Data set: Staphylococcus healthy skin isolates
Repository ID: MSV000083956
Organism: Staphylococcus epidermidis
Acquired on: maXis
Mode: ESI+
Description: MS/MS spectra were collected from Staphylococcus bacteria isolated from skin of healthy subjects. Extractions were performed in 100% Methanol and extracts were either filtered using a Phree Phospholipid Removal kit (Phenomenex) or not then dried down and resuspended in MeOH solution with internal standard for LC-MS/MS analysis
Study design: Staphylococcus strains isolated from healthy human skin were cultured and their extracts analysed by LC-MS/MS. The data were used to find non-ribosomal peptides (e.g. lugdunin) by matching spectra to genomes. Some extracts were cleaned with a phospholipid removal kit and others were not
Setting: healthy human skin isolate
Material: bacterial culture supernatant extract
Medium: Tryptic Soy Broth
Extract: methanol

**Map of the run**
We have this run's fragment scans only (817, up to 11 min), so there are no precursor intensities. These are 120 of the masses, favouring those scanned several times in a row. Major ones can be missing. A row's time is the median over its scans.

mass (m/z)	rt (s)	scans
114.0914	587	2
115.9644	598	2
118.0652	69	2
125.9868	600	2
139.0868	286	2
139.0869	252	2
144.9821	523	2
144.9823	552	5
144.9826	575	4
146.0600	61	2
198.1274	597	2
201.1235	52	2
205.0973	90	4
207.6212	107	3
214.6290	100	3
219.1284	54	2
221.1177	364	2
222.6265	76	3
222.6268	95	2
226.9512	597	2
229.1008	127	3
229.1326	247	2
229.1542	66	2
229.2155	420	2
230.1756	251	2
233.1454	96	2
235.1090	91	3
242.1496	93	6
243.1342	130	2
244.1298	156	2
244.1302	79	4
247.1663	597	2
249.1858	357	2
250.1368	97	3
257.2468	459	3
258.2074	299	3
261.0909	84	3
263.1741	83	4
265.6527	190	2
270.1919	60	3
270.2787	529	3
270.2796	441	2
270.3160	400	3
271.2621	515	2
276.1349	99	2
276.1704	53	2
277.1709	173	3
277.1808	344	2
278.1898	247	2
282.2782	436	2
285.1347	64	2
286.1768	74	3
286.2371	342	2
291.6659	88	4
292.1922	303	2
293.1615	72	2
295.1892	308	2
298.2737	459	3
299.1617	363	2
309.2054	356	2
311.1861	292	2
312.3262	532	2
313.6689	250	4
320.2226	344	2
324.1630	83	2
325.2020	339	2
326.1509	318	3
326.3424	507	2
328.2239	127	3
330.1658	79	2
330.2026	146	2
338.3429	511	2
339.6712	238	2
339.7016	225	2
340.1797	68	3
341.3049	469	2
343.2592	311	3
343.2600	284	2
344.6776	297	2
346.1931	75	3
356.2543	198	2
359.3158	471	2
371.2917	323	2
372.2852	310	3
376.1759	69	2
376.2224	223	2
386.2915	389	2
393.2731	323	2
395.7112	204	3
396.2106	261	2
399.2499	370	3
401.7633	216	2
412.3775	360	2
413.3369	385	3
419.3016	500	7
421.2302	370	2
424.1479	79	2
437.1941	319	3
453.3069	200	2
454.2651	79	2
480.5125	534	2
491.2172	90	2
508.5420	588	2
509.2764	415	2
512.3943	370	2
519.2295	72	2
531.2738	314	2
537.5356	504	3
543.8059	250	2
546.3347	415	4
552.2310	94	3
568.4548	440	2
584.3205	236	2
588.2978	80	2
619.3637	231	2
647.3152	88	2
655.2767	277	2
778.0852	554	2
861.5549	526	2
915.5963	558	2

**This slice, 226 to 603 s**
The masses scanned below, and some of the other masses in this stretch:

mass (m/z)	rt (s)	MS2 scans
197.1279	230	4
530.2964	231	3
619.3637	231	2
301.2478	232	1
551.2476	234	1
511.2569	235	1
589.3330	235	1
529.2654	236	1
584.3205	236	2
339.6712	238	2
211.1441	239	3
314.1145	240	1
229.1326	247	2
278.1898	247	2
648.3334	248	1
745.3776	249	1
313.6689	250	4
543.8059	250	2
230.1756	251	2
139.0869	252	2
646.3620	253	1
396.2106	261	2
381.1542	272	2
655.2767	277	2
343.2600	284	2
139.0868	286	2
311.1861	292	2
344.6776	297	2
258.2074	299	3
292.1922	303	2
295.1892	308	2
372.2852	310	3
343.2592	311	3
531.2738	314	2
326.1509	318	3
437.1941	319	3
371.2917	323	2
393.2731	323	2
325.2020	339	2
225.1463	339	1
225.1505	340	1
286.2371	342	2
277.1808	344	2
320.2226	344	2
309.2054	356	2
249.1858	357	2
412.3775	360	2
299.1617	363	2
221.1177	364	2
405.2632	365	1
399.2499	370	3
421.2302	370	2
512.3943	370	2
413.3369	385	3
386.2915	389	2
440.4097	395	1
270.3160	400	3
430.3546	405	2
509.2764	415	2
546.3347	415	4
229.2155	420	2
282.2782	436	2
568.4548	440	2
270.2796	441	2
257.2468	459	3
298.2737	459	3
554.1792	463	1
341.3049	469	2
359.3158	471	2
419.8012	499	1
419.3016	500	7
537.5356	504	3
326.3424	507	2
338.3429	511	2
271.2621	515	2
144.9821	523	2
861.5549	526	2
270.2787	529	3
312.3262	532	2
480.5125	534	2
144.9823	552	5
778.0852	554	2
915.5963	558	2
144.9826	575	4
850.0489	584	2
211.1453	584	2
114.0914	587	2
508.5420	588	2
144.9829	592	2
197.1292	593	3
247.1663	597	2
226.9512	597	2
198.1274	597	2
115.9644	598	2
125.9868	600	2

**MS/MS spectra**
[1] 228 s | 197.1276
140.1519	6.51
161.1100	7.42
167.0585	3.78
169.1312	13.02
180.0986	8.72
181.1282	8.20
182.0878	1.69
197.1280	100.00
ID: Ion formula C10H17N2O2+; adduct and structure open. A better scan would help confirm this.

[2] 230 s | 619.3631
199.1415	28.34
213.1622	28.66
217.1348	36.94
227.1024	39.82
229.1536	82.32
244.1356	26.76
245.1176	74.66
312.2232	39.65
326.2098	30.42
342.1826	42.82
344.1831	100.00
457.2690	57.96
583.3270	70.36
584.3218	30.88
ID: Losses from the precursor: H2O + NH3 to 584.3218.

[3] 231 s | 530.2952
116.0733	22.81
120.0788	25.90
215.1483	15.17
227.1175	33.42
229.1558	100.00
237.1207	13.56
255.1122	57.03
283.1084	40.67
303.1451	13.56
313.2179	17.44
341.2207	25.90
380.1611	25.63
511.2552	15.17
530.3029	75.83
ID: No confident match or formula.

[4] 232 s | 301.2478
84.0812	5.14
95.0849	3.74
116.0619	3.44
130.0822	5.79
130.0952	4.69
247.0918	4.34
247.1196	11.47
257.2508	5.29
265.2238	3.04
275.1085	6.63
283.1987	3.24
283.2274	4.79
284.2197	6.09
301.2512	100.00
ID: Ion formula C16H33N2O3+; adduct and structure open. A better scan would help confirm this.

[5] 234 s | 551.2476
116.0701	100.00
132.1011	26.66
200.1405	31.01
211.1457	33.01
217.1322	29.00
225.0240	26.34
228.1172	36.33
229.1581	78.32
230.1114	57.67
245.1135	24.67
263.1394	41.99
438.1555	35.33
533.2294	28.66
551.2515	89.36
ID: Fragments with one fitting formula: 116.0701 C5H10NO2+.

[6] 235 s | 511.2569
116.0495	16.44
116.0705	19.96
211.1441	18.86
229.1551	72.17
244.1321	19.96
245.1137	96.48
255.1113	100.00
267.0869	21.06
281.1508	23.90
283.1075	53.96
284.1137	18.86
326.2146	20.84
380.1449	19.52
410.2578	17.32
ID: Ion C27H35N4O6+, likely [M+H]+ of C27H34N4O6; structure open. A better scan would help confirm this.

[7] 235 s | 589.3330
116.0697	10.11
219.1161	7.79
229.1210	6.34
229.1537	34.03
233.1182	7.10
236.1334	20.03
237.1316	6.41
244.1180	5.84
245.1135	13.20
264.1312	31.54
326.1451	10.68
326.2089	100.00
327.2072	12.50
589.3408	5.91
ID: Fragments: 236.1334 C7H18N5O4+, 229.1537 C11H21N2O3+. Ion C29H45N6O7+, likely [M+H]+ of C29H44N6O7; structure open.

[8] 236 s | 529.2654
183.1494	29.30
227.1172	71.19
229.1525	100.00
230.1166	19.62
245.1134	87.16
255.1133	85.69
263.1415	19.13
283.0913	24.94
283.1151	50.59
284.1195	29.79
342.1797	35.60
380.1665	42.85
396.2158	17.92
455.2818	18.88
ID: Best ion formula, uncertain: C27H37N4O7+. Another ion of the same compound would help confirm this.

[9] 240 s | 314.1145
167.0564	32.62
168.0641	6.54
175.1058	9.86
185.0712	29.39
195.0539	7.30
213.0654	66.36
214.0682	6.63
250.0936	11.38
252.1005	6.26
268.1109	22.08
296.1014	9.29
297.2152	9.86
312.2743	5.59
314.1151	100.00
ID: Ion C16H16N3O4+, likely [M+H]+ of C16H15N3O4; structure open. A better scan would help confirm this.

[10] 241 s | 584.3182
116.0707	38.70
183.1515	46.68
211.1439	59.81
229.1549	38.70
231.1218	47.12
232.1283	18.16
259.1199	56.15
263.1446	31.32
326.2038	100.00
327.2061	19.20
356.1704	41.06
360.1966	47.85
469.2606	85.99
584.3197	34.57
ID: Fragments with one fitting formula: 116.0707 C5H10NO2+.

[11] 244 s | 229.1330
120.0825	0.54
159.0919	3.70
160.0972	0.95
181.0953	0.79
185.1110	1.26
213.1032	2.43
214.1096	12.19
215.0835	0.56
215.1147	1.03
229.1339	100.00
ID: Assigned product ions: 213.1032 C13H13N2O+, 159.0919 C10H11N2+. Likely Aureusimine B, CC(C)c1ncc(Cc2ccccc2)[nH]c1=O (C14H16N2O, [M+H]+).
Candidates for C14H16N2O [M+H]+, with the chance of each: Aureusimine B, CC(C)c1ncc(Cc2ccccc2)[nH]c1=O, p=0.70; not listed, p=0.30

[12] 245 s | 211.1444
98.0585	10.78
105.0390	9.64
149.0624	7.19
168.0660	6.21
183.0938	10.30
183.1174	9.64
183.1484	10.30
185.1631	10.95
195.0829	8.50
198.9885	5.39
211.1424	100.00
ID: Best ion formula, uncertain: C11H19N2O2+. A better scan would help confirm this.

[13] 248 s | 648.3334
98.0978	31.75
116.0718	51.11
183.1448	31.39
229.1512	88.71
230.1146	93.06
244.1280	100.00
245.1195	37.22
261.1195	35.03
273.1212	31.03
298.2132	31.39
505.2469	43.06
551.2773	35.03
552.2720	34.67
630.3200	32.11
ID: Losses from the precursor: H2O to 630.3200. Fragments with one fitting formula: 116.0718 C5H10NO2+, 98.0978 C6H12N+.

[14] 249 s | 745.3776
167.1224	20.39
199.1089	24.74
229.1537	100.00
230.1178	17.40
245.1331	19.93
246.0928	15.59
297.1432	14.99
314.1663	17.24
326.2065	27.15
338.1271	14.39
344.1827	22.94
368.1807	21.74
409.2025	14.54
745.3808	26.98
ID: No confident match or formula.

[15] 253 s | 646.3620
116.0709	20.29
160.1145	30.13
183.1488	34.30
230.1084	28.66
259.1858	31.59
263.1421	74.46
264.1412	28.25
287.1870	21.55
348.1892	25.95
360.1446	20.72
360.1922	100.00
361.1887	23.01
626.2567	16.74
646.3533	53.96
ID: Fragments with one fitting formula: 116.0709 C5H10NO2+.

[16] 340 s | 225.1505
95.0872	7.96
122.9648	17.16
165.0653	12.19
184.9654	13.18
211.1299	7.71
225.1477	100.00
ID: Best ion formula, uncertain: C13H21O3+. A better scan would help confirm this.

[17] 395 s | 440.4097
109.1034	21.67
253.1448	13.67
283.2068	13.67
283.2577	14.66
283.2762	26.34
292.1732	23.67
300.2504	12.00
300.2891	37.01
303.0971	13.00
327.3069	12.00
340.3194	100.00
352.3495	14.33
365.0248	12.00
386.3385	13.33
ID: Candidate ion formulas, none certain: C27H54NO3+ 0.19.

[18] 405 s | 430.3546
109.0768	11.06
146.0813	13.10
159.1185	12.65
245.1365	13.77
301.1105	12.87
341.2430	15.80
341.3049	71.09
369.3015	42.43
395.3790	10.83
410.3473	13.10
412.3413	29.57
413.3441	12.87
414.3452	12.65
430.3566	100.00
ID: Candidate ion formulas, none certain: C24H48NO5+ 0.73. The first would be C24H47NO5 as [M+H]+. Losses from the precursor: H2O to 412.3413.

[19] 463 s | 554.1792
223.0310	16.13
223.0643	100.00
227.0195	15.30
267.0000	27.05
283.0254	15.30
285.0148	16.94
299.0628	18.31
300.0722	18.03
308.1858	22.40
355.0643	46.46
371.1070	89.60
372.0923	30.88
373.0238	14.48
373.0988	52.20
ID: Likely siloxane background ion. A better scan would help confirm this.

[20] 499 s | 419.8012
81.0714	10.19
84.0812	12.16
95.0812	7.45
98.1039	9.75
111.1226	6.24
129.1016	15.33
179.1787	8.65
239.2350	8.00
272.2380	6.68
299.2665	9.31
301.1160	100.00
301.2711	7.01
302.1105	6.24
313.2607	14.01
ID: Fragments with one fitting formula: 84.0812 C5H10N+, 81.0714 C6H9+.

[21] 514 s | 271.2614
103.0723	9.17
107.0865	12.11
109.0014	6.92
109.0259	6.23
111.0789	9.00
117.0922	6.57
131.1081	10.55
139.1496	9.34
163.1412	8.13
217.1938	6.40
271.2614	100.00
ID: Peaks explained: 139.1496 C10H19+, 131.1081 C7H15O2+, 107.0865 C8H11+. Tentatively Methyl hexadecanoate, CCCCCCCCCCCCCCCC(=O)OC or a related isomer (C17H34O2, [M+H]+).

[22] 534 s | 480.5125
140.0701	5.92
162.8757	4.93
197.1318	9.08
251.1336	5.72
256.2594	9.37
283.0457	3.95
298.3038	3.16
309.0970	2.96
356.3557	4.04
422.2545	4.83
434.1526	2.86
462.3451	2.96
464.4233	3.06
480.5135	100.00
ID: Best ion formula, uncertain: C32H66NO+. A better scan would help confirm this.

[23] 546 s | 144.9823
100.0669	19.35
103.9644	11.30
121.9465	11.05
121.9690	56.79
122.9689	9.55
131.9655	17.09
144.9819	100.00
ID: Best ion formula, uncertain: C5H2N2NaS+. A better scan would help confirm this. Much of the strong signal is not assigned to this ion.

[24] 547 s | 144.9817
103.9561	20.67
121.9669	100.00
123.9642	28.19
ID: Likely inorganic or metal-containing ion.

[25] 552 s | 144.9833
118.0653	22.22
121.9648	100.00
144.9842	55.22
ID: Best ion formula, uncertain: C5H2N2NaS+. Much of the strong signal is not assigned to this ion.

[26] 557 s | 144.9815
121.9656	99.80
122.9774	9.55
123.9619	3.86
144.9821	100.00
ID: Likely inorganic or metal-containing ion.

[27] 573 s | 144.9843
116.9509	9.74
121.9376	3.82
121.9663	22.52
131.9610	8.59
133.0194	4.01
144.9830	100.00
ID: Best ion formula, uncertain: C5H2N2NaS+. A better scan would help confirm this.

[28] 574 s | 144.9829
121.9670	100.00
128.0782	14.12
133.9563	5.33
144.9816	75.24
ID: Best ion formula, uncertain: C5H2N2NaS+. Much of the strong signal is not assigned to this ion.

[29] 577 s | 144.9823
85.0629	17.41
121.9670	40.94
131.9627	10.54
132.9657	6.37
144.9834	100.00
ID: Ion formula C5H2N2NaS+; adduct and structure open. A better scan would help confirm this.

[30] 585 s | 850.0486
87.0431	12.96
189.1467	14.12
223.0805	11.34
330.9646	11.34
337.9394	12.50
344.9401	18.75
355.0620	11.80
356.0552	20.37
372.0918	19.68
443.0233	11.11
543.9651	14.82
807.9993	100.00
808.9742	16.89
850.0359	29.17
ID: Losses from the precursor: C3H6 to 807.9993. Fragments with one fitting formula: 87.0431 C4H7O2+.

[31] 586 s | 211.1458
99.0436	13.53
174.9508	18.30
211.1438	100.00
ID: Best ion formula, uncertain: C11H19N2O2+. A better scan would help confirm this.

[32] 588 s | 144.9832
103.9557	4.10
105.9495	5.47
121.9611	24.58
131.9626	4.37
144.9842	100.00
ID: Best ion formula, uncertain: C5H2N2NaS+. A better scan would help confirm this.

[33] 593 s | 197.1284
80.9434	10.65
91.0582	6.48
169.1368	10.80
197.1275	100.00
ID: Best ion formula, uncertain: C10H17N2O2+. A better scan would help confirm this.

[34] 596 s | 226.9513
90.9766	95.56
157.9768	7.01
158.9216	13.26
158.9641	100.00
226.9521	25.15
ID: Likely salt cluster ion.

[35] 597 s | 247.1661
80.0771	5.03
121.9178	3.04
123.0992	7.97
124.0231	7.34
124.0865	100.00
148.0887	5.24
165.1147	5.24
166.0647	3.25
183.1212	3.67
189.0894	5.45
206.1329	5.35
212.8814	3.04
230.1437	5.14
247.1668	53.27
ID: Best ion formula, uncertain: C12H19N6+. A better scan would help confirm this.

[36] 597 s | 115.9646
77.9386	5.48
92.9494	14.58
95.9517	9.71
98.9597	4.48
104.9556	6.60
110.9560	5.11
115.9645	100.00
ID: Likely inorganic or metal-containing ion.

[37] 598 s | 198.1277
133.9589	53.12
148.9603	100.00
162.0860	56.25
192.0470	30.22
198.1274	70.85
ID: Best ion formula, uncertain: C14H16N+. A better scan would help confirm this.

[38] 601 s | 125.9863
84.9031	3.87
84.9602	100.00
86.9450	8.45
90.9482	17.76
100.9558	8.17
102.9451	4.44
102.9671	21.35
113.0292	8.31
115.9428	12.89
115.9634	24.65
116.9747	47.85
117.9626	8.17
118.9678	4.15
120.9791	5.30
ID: Likely inorganic or metal-containing ion.

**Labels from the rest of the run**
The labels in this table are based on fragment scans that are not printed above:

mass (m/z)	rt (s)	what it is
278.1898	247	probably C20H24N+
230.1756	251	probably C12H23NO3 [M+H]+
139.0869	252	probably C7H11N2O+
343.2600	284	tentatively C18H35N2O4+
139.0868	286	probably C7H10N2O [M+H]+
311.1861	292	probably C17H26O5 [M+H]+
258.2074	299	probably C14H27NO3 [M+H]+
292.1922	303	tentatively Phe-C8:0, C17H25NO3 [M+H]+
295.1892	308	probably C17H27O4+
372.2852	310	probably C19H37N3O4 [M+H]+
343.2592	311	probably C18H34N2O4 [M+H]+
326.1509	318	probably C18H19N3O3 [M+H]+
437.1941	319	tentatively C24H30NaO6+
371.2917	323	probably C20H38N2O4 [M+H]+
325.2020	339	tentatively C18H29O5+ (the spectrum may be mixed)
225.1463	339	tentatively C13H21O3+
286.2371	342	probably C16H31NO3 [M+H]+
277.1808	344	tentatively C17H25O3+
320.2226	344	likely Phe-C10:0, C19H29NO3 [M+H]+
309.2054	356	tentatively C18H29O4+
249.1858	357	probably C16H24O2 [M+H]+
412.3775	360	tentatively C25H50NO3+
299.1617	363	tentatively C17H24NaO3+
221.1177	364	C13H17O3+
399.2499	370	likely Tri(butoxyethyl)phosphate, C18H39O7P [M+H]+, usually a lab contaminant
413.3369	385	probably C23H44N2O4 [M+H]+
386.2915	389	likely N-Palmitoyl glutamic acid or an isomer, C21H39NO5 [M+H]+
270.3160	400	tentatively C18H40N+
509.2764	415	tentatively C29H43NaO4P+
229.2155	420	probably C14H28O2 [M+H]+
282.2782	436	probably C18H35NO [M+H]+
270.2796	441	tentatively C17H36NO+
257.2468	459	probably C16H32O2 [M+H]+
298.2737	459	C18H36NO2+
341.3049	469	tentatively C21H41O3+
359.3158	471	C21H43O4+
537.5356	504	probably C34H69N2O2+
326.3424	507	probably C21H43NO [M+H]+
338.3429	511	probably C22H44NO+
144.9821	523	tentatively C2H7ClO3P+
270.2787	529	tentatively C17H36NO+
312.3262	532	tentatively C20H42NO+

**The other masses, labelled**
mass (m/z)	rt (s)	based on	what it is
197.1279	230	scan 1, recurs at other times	probably C10H17N2O2+ (perhaps background, or a peak's tail)
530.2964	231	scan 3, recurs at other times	unlabelled (perhaps background, or a peak's tail)
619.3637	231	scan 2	unlabelled
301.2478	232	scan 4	probably C16H33N2O3+
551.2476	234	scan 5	unlabelled
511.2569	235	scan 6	probably C27H34N4O6 [M+H]+
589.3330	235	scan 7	probably C29H44N6O7 [M+H]+
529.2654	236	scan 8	tentatively C27H37N4O7+
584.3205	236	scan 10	unlabelled
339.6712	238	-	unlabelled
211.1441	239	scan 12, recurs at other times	tentatively C11H19N2O2+ (perhaps background, or a peak's tail)
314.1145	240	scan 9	probably C16H15N3O4 [M+H]+
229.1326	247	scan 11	likely Aureusimine B, C14H16N2O [M+H]+
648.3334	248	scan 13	unlabelled
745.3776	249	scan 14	unlabelled
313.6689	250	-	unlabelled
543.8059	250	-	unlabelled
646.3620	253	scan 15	unlabelled
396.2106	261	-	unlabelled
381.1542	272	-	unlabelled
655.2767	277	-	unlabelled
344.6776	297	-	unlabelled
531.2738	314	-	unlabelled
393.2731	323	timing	probably [M+Na]+ of the molecule that gives 371.2917 (C20H38N2O4)
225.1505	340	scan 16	tentatively C13H21O3+
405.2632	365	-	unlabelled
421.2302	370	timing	probably [M+Na]+ of the molecule that gives 399.2499 (likely Tri(butoxyethyl)phosphate), usually a lab contaminant
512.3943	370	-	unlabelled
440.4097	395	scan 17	unlabelled
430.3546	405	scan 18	unlabelled
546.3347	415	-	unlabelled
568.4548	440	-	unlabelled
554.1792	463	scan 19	probably a siloxane background ion
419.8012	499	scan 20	unlabelled
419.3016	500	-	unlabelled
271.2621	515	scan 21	tentatively Methyl hexadecanoate or an isomer, C17H34O2 [M+H]+
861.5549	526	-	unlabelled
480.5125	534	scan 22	tentatively C32H66NO+
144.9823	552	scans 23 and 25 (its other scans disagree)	tentatively C5H2N2NaS+ (the spectrum may be mixed)
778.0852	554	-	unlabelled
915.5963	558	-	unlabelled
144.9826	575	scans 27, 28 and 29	tentatively C5H2N2NaS+
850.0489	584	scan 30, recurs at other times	unlabelled (perhaps background, or a peak's tail)
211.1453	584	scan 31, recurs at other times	tentatively C11H19N2O2+ (perhaps background, or a peak's tail)
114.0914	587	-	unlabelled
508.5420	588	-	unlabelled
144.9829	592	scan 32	tentatively C5H2N2NaS+
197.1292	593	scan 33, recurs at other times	tentatively C10H17N2O2+ (perhaps background, or a peak's tail)
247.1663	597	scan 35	tentatively C12H19N6+
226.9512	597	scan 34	probably a salt cluster ion
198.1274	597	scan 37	tentatively C14H16N+
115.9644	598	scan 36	probably an inorganic or metal-containing ion
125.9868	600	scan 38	probably an inorganic or metal-containing ion

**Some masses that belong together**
- At 323 s, 2 masses probably come from one molecule, C20H38N2O4: 371.2917 [M+H]+ and 393.2731 [M+Na]+.
- At 370 s, 2 masses probably come from one molecule, likely Tri(butoxyethyl)phosphate (C18H39O7P), usually a lab contaminant: 399.2499 [M+H]+ and 421.2302 [M+Na]+.